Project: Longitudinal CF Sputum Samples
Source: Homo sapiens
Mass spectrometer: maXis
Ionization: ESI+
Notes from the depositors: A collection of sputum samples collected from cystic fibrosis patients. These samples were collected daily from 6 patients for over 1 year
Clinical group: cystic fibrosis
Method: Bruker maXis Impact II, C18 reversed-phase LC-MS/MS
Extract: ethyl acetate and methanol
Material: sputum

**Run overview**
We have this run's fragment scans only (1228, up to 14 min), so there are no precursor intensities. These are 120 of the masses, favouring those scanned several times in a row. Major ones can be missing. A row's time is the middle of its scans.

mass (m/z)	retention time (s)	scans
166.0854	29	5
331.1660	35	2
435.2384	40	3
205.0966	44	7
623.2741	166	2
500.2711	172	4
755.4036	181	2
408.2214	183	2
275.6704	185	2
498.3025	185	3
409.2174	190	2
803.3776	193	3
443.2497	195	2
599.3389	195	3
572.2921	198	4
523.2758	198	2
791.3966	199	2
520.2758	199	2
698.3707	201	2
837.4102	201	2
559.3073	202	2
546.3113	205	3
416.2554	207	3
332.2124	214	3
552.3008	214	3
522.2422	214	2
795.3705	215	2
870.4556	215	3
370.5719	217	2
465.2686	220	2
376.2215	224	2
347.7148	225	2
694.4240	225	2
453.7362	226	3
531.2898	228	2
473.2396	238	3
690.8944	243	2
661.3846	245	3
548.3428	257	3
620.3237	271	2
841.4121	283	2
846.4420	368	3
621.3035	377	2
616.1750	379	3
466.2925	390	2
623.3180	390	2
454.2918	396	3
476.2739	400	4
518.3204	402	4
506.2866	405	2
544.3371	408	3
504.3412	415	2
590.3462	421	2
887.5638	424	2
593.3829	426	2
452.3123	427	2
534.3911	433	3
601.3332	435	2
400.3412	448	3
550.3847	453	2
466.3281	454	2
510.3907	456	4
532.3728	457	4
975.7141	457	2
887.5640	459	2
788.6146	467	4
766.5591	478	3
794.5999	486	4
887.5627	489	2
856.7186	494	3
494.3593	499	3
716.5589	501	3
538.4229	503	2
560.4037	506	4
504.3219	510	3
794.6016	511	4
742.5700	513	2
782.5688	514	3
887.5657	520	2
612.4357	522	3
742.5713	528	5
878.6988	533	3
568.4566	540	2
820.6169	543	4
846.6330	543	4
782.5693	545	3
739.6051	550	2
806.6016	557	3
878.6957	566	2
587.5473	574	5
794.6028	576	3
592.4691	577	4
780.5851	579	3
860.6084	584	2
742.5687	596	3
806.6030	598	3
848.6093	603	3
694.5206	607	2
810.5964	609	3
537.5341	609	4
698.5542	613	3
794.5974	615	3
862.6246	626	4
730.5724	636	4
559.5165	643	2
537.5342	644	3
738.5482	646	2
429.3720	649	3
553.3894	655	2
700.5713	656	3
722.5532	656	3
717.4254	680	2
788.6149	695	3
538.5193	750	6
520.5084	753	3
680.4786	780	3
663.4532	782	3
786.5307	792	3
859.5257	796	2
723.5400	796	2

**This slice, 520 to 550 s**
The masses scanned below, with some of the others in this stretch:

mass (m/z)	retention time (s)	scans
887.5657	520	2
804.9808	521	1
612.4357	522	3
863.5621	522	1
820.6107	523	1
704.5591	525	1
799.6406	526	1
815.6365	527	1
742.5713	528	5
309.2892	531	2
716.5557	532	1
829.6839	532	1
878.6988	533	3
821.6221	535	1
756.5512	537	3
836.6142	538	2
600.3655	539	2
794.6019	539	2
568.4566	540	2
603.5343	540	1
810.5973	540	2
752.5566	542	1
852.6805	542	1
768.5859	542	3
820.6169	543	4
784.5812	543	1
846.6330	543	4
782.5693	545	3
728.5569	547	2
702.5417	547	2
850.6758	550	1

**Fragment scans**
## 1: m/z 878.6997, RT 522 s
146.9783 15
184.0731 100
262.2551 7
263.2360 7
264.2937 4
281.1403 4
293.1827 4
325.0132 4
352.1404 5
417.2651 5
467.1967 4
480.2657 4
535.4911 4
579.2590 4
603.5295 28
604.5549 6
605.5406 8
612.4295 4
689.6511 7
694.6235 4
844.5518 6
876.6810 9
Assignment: Ion C52H97NO7P+, likely [M+H]+ of C52H96NO7P; structure open. Likely class: Glycerophospholipids.
Peak formulas, by exact mass:
  184.0731 = C5H15NO4P+
  263.2360 = C18H31O+
  603.5295 = C39H71O4+

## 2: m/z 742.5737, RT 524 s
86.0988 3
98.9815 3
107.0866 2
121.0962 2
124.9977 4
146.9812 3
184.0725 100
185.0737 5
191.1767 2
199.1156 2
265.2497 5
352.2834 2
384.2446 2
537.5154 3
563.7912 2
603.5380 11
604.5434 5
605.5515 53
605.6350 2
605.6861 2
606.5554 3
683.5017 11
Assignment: Ion C42H81NO7P+, likely [M+H]+ of C42H80NO7P; structure open. Likely class: Glycerophospholipids. This scan alone may not settle the call.
Peak formulas, by exact mass:
  184.0725 = C5H15NO4P+
  265.2497 = C18H33O+

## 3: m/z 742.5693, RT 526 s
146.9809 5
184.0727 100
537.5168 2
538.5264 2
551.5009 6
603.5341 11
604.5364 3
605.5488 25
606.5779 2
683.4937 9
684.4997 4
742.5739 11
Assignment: Ion C42H81NO7P+, likely [M+H]+ of C42H80NO7P; structure open. This scan alone may not settle the call.
Peak formulas, by exact mass:
  184.0727 = C5H15NO4P+
  551.5009 = C35H67O4+ loss of C7H14NO3P
  603.5341 = C39H71O4+ loss of C3H10NO3P
  605.5488 = C39H73O4+ loss of C3H8NO3P
  683.4937 = C39H72O7P+ loss of C3H9N
  742.5739 = C42H81NO7P+ precursor

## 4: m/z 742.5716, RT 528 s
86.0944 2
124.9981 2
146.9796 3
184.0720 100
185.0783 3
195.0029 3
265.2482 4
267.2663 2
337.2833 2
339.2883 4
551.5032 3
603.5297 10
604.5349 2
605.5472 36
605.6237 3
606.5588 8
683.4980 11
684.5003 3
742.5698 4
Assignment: Ion formula probably C42H81NO7P+. This scan alone may not settle the call.
Peak formulas, by exact mass:
  184.0720 = C5H15NO4P+
  603.5297 = C39H71O4+ loss of C3H10NO3P
  605.5472 = C39H73O4+ loss of C3H8NO3P
  606.5588 = C35H77NO4P+ loss of C7H4O3
  683.4980 = C39H72O7P+ loss of C3H9N
  742.5698 = C42H81NO7P+ precursor

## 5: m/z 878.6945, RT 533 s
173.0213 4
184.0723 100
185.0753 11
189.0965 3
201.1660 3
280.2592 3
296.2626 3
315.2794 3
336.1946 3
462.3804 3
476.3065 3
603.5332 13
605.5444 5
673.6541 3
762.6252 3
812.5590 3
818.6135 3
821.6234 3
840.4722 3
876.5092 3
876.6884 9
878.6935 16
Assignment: Level 3: PC O-44:5 | C52H96NO7P | [M+H]+.
Peak formulas, by exact mass:
  184.0723 = C5H15NO4P+
  603.5332 = C39H71O4+
  605.5444 = C39H73O4+

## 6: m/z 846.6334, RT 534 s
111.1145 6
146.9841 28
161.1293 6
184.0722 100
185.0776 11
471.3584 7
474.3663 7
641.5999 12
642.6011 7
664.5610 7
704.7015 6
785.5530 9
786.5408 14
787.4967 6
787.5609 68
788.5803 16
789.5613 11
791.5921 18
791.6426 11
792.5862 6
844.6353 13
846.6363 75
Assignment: Tentatively the lipid PC O-42:7 (C50H88NO7P, [M+H]+). This scan alone may not settle the call.
Peak formulas, by exact mass:
  146.9841 = C4H4O4P+
  184.0722 = C5H15NO4P+
  471.3584 = C27H52O4P+
  474.3663 = C26H53NO4P+
  787.5609 = C47H80O7P+ loss of C3H9N
  789.5613 = C46H80NO7P+•
  791.5921 = C47H84O7P+ loss of C3H5N
  792.5862 = C46H83NO7P+ loss of C4H6
  846.6363 = C50H89NO7P+ precursor

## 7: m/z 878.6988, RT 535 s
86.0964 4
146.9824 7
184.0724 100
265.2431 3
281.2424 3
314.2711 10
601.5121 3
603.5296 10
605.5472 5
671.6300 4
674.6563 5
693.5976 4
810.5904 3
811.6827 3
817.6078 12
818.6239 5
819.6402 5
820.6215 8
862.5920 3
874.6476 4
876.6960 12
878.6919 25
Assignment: Probably PC O-44:5, C52H96NO7P, as [M+H]+.
Peak formulas, by exact mass:
  86.0964 = C5H12N+
  146.9824 = C4H4O4P+
  184.0724 = C5H15NO4P+
  603.5296 = C39H71O4+
  605.5472 = C39H73O4+
  820.6215 = C48H87NO7P+ loss of C4H10
  878.6919 = C52H97NO7P+ precursor

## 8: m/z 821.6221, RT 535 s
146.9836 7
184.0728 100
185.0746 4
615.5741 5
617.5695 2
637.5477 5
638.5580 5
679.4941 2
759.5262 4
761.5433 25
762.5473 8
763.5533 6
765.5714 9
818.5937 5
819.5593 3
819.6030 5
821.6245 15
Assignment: Tentatively the lipid PC O-40:6 (C48H86NO7P, [M+H]+). What was isolated is the M+1 isotope of that ion.

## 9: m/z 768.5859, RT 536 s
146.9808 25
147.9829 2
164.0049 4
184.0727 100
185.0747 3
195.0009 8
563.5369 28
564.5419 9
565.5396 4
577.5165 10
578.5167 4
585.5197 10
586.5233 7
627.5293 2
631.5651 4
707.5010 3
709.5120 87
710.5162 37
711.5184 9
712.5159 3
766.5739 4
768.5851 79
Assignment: Ion formula probably C44H83NO7P+. This scan alone may not settle the call.
Peak formulas, by exact mass:
  184.0727 = C5H15NO4P+
  563.5369 = C37H71O3+
  577.5165 = C37H69O4+ loss of C7H14NO3P
  585.5197 = C39H69O3+ loss of C5H14NO4P
  709.5120 = C41H74O7P+ loss of C3H9N
  768.5851 = C44H83NO7P+ precursor

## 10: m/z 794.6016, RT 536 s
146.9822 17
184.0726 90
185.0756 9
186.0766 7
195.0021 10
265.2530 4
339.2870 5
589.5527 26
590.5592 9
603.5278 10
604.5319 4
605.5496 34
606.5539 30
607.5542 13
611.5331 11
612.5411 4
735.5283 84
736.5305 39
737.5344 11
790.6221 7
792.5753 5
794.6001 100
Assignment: Tentatively the lipid PC O-38:5 (C46H84NO7P, [M+H]+). This scan alone may not settle the call.
Peak formulas, by exact mass:
  184.0726 = C5H15NO4P+
  339.2870 = C21H39O3+
  589.5527 = C39H73O3+
  603.5278 = C39H71O4+ loss of C7H14NO3P
  611.5331 = C41H71O3+ loss of C5H14NO4P
  612.5411 = C37H75NO3P+ loss of C9H10O4
  735.5283 = C43H76O7P+ loss of C3H9N
  794.6001 = C46H85NO7P+ precursor

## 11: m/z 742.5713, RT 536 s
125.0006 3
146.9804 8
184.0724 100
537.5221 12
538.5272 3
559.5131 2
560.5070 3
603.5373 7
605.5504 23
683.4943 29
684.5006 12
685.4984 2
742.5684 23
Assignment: Probably PC O-34:3, C42H80NO7P, as [M+H]+.
Peak formulas, by exact mass:
  184.0724 = C5H15NO4P+
  537.5221 = C35H69O3+
  605.5504 = C39H73O4+ loss of C3H8NO3P
  683.4943 = C39H72O7P+ loss of C3H9N
  742.5684 = C42H81NO7P+ precursor

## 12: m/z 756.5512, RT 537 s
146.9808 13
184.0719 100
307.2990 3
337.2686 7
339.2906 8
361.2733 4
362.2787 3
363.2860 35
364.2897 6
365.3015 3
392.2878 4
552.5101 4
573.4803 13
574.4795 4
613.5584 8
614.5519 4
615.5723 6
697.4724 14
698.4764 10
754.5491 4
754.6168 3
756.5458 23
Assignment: Ion C42H79NO8P+, likely [M+H]+ of C42H78NO8P; structure open. Likely class: Glycerophospholipids.
Peak formulas, by exact mass:
  184.0719 = C5H15NO4P+
  363.2860 = C23H39O3+
  697.4724 = C39H70O8P+ loss of C3H9N
  756.5458 = C42H79NO8P+ precursor

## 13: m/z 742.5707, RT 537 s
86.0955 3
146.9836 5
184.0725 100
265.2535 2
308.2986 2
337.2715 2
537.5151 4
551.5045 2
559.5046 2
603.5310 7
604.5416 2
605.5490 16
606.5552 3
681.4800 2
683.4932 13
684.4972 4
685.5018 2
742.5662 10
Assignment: Probably PC O-34:3, C42H80NO7P, as [M+H]+.
Peak formulas, by exact mass:
  146.9836 = C4H4O4P+
  184.0725 = C5H15NO4P+
  603.5310 = C39H71O4+ loss of C3H10NO3P
  605.5490 = C39H73O4+ loss of C3H8NO3P
  683.4932 = C39H72O7P+ loss of C3H9N
  742.5662 = C42H81NO7P+ precursor

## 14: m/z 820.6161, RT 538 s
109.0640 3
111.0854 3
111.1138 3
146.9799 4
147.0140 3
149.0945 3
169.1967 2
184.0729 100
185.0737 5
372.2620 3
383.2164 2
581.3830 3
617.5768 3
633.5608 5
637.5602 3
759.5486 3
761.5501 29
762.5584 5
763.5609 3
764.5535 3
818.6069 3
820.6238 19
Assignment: Ion C48H87NO7P+, likely [M+H]+ of C48H86NO7P; structure open. Likely class: Glycerophospholipids. This scan alone may not settle the call.
Peak formulas, by exact mass:
  184.0729 = C5H15NO4P+
  820.6238 = C48H87NO7P+ precursor

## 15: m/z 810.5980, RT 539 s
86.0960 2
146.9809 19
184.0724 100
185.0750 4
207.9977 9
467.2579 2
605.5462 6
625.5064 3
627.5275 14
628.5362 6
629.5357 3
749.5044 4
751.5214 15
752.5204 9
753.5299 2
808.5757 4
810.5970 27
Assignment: Ion formula C44H86NNaO8P+; adduct and structure open. Likely class: Glycerophospholipids.
Peak formulas, by exact mass:
  146.9809 = C2H5NaO4P+
  207.9977 = C3H8NNaO6P+
  751.5214 = C41H77NaO8P+ loss of C3H9N
  752.5204 = C40H76NNaO8P+ loss of C4H10
  810.5970 = C44H86NNaO8P+ precursor

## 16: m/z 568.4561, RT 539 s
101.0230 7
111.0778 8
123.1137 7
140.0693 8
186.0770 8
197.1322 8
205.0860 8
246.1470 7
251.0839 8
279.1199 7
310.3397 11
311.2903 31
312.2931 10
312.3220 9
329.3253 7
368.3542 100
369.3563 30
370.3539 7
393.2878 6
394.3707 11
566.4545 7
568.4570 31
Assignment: Ion formula probably C33H62NO6+. This scan alone may not settle the call.

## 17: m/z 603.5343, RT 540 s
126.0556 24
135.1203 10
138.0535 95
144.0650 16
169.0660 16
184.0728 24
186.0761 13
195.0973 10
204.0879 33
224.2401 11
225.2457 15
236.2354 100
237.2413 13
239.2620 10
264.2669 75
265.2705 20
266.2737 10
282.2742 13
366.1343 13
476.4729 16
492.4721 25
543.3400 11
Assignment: Small ions: 144.0650 C6H10NO3+.

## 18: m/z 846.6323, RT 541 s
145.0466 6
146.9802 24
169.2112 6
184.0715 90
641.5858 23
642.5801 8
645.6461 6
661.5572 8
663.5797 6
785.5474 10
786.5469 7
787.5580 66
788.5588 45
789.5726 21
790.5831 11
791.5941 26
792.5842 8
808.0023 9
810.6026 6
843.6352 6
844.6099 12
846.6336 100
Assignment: Ion formula probably C48H90NNaO7P+. Likely class: Glycerophospholipids.
Peak formulas, by exact mass:
  145.0466 = C4H10NaO4+
  146.9802 = C2H5NaO4P+
  787.5580 = C45H81NaO7P+ loss of C3H9N
  789.5726 = C45H83NaO7P+ loss of C3H7N
  791.5941 = C47H84O7P+
  846.6336 = C48H90NNaO7P+ precursor

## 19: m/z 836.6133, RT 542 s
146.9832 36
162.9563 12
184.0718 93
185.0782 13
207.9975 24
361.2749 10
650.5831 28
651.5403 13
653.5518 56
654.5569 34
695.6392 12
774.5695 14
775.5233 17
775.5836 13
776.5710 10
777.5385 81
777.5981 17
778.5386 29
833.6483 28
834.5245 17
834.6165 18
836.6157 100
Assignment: Precursor loses C3H9N to 777.5385. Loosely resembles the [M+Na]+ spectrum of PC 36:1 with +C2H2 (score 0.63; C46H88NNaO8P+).

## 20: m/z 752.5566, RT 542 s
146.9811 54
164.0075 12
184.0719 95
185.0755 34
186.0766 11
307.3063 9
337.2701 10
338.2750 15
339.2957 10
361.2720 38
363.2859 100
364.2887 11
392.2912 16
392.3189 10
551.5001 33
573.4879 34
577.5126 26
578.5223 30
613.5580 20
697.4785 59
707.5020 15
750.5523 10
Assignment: Ion formula probably C43H79NO7P+. Likely class: Glycerophospholipids.
Peak formulas, by exact mass:
  184.0719 = C5H15NO4P+
  337.2701 = C21H37O3+
  361.2720 = C23H37O3+
  363.2859 = C23H39O3+
  551.5001 = C35H67O4+
  577.5126 = C37H69O4+ loss of C6H10NO3P

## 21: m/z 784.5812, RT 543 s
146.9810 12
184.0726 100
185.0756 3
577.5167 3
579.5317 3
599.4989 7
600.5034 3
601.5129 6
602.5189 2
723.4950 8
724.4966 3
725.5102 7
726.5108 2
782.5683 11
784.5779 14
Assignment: Ion C44H83NO8P+, likely [M+H]+ of C44H82NO8P; structure open. Likely class: Glycerophospholipids.
Peak formulas, by exact mass:
  184.0726 = C5H15NO4P+
  599.4989 = C39H67O4+
  601.5129 = C39H69O4+ loss of C5H14NO4P
  725.5102 = C41H74O8P+ loss of C3H9N
  784.5779 = C44H83NO8P+ precursor

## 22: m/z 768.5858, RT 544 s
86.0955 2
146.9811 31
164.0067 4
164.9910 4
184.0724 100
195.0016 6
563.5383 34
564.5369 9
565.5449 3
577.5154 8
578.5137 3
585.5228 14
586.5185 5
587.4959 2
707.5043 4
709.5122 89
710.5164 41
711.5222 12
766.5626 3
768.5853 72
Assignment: Ion C44H83NO7P+, likely [M+H]+ of C44H82NO7P; structure open. This scan alone may not settle the call.
Peak formulas, by exact mass:
  184.0724 = C5H15NO4P+
  563.5383 = C37H71O3+
  577.5154 = C37H69O4+ loss of C7H14NO3P
  585.5228 = C39H69O3+ loss of C5H14NO4P
  586.5185 = C38H68NO3+ loss of C6H15O4P
  709.5122 = C41H74O7P+ loss of C3H9N
  768.5853 = C44H83NO7P+ precursor

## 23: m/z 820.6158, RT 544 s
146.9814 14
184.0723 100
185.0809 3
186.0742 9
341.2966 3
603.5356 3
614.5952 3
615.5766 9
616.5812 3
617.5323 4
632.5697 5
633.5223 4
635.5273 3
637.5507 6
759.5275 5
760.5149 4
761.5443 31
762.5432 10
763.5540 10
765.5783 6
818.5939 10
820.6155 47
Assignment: Ion C48H87NO7P+, likely [M+H]+ of C48H86NO7P; structure open. Likely class: Glycerophospholipids. This scan alone may not settle the call.
Peak formulas, by exact mass:
  184.0723 = C5H15NO4P+
  761.5443 = C45H78O7P+ loss of C3H9N
  762.5432 = C44H77NO7P+ loss of C4H10
  763.5540 = C45H80O7P+ loss of C3H7N
  820.6155 = C48H87NO7P+ precursor

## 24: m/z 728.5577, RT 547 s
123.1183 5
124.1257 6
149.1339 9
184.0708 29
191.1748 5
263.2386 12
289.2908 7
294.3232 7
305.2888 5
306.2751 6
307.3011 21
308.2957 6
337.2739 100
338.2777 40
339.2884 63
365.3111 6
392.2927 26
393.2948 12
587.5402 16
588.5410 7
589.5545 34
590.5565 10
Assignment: Ion formula C41H79NO7P+; adduct and structure open. Likely class: Glycerophospholipids.
Peak formulas, by exact mass:
  339.2884 = C21H39O3+
  587.5402 = C39H71O3+ loss of C2H8NO4P
  589.5545 = C39H73O3+ loss of C2H6NO4P

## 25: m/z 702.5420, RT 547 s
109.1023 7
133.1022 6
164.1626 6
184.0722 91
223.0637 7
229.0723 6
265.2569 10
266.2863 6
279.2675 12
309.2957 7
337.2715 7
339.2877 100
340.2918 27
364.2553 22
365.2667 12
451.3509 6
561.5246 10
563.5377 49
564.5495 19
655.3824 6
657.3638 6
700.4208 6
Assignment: Ion formula C39H77NO7P+; adduct and structure open. Likely class: Glycerophospholipids.
Peak formulas, by exact mass:
  184.0722 = C5H15NO4P+
  279.2675 = C19H35O+
  337.2715 = C21H37O3+
  339.2877 = C21H39O3+
  365.2667 = C22H37O4+
  451.3509 = C24H52O5P+
  561.5246 = C37H69O3+ loss of C2H8NO4P
  563.5377 = C37H71O3+ loss of C2H6NO4P

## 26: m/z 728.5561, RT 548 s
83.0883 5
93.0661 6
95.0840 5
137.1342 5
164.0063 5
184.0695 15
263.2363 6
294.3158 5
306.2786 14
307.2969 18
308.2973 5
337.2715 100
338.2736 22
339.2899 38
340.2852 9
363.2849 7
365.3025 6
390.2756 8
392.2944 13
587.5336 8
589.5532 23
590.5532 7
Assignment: Ion formula C41H79NO7P+; adduct and structure open. Likely class: Glycerophospholipids.
Peak formulas, by exact mass:
  95.0840 = C7H11+
  263.2363 = C18H31O+
  294.3158 = C20H40N+
  306.2786 = C20H36NO+
  307.2969 = C21H39O+
  337.2715 = C21H37O3+
  339.2899 = C24H37N+•
  363.2849 = C23H39O3+
  365.3025 = C23H41O3+
  392.2944 = C27H38NO+
  587.5336 = C39H71O3+ loss of C2H8NO4P
  589.5532 = C39H73O3+ loss of C2H6NO4P

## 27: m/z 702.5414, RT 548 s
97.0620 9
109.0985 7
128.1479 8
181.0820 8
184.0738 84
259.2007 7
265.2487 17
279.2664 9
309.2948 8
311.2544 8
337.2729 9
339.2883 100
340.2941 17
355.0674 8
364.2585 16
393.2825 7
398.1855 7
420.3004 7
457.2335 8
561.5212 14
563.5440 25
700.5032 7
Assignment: Ion formula C39H77NO7P+; adduct and structure open. Likely class: Glycerophospholipids.
Peak formulas, by exact mass:
  279.2664 = C19H35O+
  311.2544 = C19H35O3+
  337.2729 = C21H37O3+
  339.2883 = C21H39O3+
  364.2585 = C18H39NO4P+
  561.5212 = C37H69O3+ loss of C2H8NO4P

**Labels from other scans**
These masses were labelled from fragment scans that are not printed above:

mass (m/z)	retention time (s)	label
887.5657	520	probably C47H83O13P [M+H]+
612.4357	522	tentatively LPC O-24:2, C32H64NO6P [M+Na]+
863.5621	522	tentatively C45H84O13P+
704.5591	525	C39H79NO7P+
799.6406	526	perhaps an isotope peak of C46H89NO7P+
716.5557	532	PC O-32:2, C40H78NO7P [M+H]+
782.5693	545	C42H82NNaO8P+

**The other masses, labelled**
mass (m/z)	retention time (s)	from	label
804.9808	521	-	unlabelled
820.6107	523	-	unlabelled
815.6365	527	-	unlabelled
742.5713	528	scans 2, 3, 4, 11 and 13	likely PC O-34:3, C42H80NO7P [M+H]+
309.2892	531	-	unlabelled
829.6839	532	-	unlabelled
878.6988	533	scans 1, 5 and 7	PC O-44:5, C52H96NO7P [M+H]+
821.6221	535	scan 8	perhaps an isotope peak of C48H87NO7P+
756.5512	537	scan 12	probably C42H78NO8P [M+H]+
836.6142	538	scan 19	unlabelled
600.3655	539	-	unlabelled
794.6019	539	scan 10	tentatively PC O-38:5, C46H84NO7P [M+H]+
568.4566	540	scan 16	tentatively C33H62NO6+
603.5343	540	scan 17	unlabelled
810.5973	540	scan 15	C44H86NNaO8P+
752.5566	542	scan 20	tentatively C43H79NO7P+
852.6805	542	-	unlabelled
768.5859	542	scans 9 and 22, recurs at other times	probably C44H82NO7P [M+H]+ (perhaps background, or a peak's tail)
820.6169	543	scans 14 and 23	probably C48H86NO7P [M+H]+
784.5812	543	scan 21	probably C44H82NO8P [M+H]+
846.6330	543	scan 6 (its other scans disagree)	tentatively PC O-42:7, C50H88NO7P [M+H]+
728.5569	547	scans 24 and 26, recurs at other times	C41H79NO7P+ (perhaps background, or a peak's tail)
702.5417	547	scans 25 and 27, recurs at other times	C39H77NO7P+ (perhaps background, or a peak's tail)
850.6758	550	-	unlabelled